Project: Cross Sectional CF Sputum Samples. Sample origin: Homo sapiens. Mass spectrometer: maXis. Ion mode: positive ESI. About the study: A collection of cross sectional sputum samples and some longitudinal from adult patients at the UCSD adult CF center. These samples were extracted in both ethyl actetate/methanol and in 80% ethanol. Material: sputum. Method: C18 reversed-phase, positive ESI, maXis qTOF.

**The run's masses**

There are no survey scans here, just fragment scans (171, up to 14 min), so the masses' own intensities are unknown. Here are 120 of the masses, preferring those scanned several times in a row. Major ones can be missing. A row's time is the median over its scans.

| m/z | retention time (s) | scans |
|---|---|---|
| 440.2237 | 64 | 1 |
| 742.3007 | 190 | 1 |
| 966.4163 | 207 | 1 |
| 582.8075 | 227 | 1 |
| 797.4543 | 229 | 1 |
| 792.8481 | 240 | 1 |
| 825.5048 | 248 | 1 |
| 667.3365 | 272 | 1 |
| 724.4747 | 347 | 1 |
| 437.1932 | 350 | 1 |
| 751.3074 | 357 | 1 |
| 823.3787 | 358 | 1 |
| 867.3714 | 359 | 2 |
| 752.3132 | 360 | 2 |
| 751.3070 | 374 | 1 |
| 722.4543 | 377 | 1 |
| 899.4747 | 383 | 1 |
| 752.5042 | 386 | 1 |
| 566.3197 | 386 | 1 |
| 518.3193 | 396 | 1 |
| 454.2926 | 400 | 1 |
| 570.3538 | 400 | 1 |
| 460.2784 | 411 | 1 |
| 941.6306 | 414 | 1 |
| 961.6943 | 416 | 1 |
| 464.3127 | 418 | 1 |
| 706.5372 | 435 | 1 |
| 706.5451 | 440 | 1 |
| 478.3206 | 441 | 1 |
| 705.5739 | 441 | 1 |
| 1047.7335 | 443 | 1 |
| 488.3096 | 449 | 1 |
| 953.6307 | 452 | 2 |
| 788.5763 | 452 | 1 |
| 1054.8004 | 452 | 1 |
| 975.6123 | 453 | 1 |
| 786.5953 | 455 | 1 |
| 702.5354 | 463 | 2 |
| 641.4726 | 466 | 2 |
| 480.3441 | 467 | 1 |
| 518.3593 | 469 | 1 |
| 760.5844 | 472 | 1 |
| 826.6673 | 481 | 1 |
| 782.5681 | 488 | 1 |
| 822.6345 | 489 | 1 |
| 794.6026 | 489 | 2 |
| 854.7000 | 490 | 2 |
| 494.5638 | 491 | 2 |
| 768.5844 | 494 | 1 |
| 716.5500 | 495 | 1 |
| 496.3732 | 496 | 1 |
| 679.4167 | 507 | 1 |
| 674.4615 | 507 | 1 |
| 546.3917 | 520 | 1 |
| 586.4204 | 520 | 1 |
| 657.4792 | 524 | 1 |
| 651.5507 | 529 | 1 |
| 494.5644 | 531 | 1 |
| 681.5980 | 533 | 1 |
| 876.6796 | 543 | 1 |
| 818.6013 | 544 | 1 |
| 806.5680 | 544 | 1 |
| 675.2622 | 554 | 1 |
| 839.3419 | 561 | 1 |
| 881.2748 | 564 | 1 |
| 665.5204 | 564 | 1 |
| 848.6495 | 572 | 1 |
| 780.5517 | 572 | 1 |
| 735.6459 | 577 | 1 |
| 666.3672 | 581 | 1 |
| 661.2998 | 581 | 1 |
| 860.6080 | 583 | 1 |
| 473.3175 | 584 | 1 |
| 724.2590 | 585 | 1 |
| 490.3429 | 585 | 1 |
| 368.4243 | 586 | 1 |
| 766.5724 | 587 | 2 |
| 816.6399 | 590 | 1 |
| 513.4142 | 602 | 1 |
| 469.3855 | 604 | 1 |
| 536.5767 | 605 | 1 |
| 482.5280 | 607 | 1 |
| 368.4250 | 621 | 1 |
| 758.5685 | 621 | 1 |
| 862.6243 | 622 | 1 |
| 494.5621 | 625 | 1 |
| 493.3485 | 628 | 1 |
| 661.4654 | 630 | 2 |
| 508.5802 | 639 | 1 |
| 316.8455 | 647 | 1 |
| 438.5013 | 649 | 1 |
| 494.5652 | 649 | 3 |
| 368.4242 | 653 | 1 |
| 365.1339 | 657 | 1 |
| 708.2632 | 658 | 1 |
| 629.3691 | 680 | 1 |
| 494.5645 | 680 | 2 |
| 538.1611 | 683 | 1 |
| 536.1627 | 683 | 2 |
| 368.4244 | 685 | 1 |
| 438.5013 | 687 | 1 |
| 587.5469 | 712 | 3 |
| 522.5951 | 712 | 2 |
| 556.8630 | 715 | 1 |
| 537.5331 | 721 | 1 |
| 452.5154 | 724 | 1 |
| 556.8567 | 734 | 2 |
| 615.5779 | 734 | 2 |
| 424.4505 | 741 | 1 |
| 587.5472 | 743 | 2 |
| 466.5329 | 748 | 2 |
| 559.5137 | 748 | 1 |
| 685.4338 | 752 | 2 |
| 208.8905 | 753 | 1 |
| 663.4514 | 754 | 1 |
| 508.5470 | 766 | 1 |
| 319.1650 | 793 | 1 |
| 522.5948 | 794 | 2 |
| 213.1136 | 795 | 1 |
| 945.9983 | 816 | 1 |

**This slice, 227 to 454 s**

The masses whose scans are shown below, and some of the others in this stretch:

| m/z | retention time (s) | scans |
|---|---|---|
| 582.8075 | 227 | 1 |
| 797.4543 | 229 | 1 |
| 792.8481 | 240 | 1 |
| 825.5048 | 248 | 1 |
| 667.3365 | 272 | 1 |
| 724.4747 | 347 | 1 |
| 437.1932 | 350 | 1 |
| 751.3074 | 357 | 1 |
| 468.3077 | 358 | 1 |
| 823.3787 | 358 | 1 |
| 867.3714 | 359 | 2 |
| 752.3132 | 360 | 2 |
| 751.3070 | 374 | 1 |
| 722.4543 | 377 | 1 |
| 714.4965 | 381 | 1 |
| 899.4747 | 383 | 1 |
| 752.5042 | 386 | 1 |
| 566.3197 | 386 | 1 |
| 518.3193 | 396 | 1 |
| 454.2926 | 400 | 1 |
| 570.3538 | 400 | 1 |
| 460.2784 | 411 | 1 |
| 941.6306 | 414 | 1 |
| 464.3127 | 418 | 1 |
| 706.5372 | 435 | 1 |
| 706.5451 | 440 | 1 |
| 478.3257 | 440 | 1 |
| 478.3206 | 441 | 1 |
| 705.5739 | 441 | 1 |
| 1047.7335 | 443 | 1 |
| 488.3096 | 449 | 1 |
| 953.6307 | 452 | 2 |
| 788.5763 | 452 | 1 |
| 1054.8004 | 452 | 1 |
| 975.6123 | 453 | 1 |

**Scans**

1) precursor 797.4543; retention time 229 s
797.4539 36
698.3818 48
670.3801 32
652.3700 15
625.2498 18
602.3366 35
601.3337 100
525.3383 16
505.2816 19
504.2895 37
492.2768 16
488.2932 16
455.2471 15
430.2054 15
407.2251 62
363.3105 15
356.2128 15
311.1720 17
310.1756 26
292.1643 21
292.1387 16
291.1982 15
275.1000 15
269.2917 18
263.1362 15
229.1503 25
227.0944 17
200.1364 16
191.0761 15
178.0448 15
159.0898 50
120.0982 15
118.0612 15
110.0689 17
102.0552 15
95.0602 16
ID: Fragments with one fitting formula: 102.0552 C4H8NO2+, 95.0602 C5H7N2+. Formula: undetermined. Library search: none.

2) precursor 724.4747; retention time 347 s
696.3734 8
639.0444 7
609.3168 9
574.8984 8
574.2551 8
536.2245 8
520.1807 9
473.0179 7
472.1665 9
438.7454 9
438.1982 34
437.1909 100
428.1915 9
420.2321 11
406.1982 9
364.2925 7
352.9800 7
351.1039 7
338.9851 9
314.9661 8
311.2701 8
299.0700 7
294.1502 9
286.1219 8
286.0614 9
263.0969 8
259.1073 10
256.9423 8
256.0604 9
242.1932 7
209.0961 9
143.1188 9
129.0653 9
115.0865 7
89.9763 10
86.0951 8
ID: Fragments with one fitting formula: 143.1188 C7H15N2O+, 129.0653 C5H9N2O2+, 115.0865 C5H11N2O+. Formula: undetermined. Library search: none.

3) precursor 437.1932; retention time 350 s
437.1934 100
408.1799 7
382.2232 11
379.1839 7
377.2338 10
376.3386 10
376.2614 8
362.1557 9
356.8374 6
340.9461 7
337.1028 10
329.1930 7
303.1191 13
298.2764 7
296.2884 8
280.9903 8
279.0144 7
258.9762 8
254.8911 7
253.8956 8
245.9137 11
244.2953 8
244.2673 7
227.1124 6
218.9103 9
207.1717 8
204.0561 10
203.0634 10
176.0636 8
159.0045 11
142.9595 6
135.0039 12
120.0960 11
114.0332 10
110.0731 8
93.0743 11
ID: Tentative composition C24H30NaO6+.

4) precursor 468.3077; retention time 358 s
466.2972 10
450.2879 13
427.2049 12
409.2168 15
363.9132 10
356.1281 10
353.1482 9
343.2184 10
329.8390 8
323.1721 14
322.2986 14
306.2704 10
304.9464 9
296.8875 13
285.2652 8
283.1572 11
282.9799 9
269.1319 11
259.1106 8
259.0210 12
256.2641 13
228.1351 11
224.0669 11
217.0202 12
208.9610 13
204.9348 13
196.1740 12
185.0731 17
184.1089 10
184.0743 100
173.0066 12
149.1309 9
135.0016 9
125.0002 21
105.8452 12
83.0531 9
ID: The ion is C22H47NO7P+.

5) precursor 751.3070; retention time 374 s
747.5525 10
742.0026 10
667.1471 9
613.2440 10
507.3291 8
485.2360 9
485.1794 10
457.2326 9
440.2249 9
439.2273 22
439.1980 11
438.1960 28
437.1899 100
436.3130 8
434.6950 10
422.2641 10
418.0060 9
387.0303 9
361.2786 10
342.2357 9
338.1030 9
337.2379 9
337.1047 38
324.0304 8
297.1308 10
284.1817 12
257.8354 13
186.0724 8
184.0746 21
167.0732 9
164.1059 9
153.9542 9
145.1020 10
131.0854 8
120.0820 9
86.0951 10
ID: Fragments with one fitting formula: 145.1020 C11H13+, 131.0854 C10H11+. Formula: undetermined. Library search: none.

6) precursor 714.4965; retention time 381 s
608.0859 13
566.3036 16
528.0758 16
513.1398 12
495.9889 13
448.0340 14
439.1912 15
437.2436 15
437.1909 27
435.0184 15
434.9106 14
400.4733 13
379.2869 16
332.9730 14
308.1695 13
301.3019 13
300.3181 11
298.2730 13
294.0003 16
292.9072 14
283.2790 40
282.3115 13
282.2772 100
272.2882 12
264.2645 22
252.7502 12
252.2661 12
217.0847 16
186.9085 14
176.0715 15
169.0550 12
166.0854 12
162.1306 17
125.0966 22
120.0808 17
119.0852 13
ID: Fragments with one fitting formula: 125.0966 C8H13O+, 120.0808 C8H10N+, 119.0852 C9H11+. Often a marker: 120.0808 (phenylalanine immonium); isomers are possible. Formula: undetermined. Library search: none.

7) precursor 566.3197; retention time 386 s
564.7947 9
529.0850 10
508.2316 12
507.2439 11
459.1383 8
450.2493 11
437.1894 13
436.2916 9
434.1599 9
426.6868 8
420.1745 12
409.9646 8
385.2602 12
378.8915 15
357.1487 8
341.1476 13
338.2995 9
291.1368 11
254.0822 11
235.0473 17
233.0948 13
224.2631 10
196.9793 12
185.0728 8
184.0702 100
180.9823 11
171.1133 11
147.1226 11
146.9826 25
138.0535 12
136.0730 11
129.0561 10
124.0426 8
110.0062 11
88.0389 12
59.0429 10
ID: Tentative composition C28H50NNaO7P+. This scan alone may not settle the call. (p = 0.79).
Annotated peaks: 88.0389 = C3H6NO2+; 136.0730 = C6H11NNaO+; 138.0535 = C5H9NNaO2+; 146.9826 = C2H5NaO4P+; 254.0822 = C15H12NO3+; 341.1476 = C15H27NaO5P+

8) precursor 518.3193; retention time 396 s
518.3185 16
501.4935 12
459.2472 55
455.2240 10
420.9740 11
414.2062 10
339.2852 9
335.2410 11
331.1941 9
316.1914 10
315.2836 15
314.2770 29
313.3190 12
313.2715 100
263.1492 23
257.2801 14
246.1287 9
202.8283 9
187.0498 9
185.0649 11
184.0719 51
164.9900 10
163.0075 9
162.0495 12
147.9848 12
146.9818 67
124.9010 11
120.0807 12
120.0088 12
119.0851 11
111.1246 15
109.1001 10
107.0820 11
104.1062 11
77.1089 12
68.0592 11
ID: Likely the lipid LPC 16:0 (C24H50NO7P, [M+Na]+). (p = 0.74).
Annotated peaks: 104.1062 = C5H14NO+; 109.1001 = C8H13+; 119.0851 = C9H11+; 120.0807 = C8H10N+; 146.9818 = C2H5NaO4P+; 187.0498 = C6H13NaO3P+; 313.2715 = C19H37O3+; 339.2852 = C19H40NaO3+ (loss of C5H10NO4P); 459.2472 = C21H41NaO7P+ (loss of C3H9N); 518.3185 = C24H50NNaO7P+ (precursor)

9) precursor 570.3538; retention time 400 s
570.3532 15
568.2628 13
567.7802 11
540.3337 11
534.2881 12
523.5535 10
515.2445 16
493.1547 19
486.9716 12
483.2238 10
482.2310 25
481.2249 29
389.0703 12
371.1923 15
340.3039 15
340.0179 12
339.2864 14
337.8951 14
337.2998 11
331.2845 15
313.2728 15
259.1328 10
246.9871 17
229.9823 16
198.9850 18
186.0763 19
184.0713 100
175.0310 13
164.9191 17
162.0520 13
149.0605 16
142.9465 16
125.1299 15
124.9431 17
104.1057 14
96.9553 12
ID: Tentative composition C30H53NO7P+.

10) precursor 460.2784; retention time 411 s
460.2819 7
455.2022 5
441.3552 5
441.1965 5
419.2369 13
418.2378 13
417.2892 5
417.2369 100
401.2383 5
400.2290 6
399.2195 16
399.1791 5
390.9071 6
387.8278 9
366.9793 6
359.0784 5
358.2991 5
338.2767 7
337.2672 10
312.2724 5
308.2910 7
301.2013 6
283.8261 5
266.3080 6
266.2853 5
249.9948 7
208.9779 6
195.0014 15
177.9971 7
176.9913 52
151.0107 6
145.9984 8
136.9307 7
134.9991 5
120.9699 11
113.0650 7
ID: Likely the lipid LPE O-16:1 (C21H44NO6P, [M+Na]+). (p = 0.72).
Annotated peaks: 145.9984 = C2H6NNaO3P+; 176.9913 = C3H7NaO5P+; 266.2853 = C18H36N+ (loss of C3H8NaO6P); 308.2910 = C18H39NNaO+ (loss of C3H5O5P); 417.2369 = C19H39NaO6P+ (loss of C2H5N); 460.2819 = C21H44NNaO6P+ (precursor)

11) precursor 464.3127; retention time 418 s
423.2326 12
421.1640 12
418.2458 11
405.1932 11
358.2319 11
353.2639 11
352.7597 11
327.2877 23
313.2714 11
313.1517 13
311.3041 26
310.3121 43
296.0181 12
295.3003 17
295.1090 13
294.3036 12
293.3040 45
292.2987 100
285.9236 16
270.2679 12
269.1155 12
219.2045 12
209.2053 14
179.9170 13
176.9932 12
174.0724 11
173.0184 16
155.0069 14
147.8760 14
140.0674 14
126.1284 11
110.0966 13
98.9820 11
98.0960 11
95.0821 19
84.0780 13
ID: Tentative composition C23H47NO6P+.

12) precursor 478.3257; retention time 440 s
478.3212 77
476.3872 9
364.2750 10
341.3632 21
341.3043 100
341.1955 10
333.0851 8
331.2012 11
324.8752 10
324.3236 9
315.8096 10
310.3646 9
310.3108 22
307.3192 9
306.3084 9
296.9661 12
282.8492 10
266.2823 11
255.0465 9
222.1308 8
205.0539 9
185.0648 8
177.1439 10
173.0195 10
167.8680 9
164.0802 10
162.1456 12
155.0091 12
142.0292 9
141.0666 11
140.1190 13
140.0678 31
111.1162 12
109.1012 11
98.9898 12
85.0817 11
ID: Fragments with one fitting formula: 111.1162 C8H15+, 109.1012 C8H13+. Formula: undetermined. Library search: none.

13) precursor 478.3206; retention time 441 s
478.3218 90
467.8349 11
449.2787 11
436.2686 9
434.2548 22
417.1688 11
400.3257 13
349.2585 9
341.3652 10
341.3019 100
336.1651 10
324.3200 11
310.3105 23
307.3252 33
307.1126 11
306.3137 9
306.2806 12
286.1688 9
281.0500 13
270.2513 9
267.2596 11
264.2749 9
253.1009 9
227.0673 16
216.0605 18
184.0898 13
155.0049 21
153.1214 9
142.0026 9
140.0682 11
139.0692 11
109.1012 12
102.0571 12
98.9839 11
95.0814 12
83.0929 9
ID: Tentative composition C33H40N3+. This scan alone may not settle the call. Some main peaks are unassigned, so the spectrum may be mixed.

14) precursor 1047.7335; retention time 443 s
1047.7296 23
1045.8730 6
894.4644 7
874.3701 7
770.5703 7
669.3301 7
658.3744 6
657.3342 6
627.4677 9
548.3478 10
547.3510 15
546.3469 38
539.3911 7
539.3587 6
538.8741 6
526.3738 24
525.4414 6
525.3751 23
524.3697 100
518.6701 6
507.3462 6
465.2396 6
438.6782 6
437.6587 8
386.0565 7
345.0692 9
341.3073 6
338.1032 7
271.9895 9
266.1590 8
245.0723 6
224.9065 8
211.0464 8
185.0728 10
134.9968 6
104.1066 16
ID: The ion is C52H109N2O14P2+. This scan alone may not settle the call. Some main peaks are unassigned, so the spectrum may be mixed.

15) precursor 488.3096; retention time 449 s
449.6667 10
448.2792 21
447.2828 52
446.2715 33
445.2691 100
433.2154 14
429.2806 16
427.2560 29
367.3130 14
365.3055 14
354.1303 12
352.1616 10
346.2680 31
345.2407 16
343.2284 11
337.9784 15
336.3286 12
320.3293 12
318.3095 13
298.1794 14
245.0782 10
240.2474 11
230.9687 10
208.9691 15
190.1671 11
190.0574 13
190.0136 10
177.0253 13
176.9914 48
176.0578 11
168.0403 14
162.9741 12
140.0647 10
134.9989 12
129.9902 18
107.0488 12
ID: A weak lead: LPE O-18:1, C23H48NO6P, [M+Na]+. (p = 0.57).
Annotated peaks: 107.0488 = C7H7O+; 176.9914 = C3H7NaO5P+; 298.1794 = C12H29NO5P+ (loss of C11H19NaO); 427.2560 = C21H41NaO5P+ (loss of C2H7NO); 445.2691 = C21H43NaO6P+ (loss of C2H5N); 447.2828 = C21H45NaO6P+ (loss of C2H3N)

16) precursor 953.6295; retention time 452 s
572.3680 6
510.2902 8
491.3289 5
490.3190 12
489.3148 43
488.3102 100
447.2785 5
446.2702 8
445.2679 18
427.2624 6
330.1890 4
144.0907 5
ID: Comes out with scan 15, and together they fit one molecule, C23H48NO6P, as [M+Na]+ there and [2M+Na]+ here. A weak lead: LPE O-18:1, C23H48NO6P, [2M+Na]+. Another ion of the same compound would help confirm this. (p = 0.65).
Annotated peaks: 572.3680 = C28H56NNaO7P+

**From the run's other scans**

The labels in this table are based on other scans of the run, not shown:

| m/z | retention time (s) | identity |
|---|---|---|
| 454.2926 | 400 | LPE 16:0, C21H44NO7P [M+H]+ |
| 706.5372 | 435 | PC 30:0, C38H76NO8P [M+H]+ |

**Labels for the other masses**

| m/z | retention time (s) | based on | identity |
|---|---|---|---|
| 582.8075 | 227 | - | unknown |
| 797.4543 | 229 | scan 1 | unknown |
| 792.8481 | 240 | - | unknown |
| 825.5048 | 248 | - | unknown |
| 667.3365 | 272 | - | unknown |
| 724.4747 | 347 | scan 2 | unknown |
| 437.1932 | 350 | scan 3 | tentatively C24H30NaO6+ |
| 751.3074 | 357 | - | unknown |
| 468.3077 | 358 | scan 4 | probably C22H47NO7P+ |
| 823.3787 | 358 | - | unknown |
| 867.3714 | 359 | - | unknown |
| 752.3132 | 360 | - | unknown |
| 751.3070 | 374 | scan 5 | unknown |
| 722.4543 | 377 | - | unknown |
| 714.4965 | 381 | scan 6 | unknown |
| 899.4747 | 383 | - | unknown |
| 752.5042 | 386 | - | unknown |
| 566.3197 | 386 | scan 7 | tentatively C28H50NNaO7P+ |
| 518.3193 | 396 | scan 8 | likely LPC 16:0, C24H50NO7P [M+Na]+ |
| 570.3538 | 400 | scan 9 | tentatively C30H53NO7P+ |
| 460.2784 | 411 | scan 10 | likely LPE O-16:1, C21H44NO6P [M+Na]+ |
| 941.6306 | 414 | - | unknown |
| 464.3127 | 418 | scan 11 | tentatively C23H47NO6P+ |
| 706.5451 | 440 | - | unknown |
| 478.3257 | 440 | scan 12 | unknown |
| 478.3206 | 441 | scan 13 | tentatively C33H40N3+ (the spectrum may be mixed) |
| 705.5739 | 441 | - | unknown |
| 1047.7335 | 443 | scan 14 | probably C52H109N2O14P2+ (the spectrum may be mixed) |
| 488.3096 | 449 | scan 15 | tentatively LPE O-18:1, C23H48NO6P [M+Na]+ |
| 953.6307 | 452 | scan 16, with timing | probably [2M+Na]+ of the molecule that gives 488.3096 (tentatively LPE O-18:1) |
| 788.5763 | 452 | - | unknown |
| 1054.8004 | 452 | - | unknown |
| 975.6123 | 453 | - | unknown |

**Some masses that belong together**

- At 449 s, 2 masses probably come from one molecule, tentatively LPE O-18:1 (C23H48NO6P): 488.3096 [M+Na]+ and 953.6307 [2M+Na]+.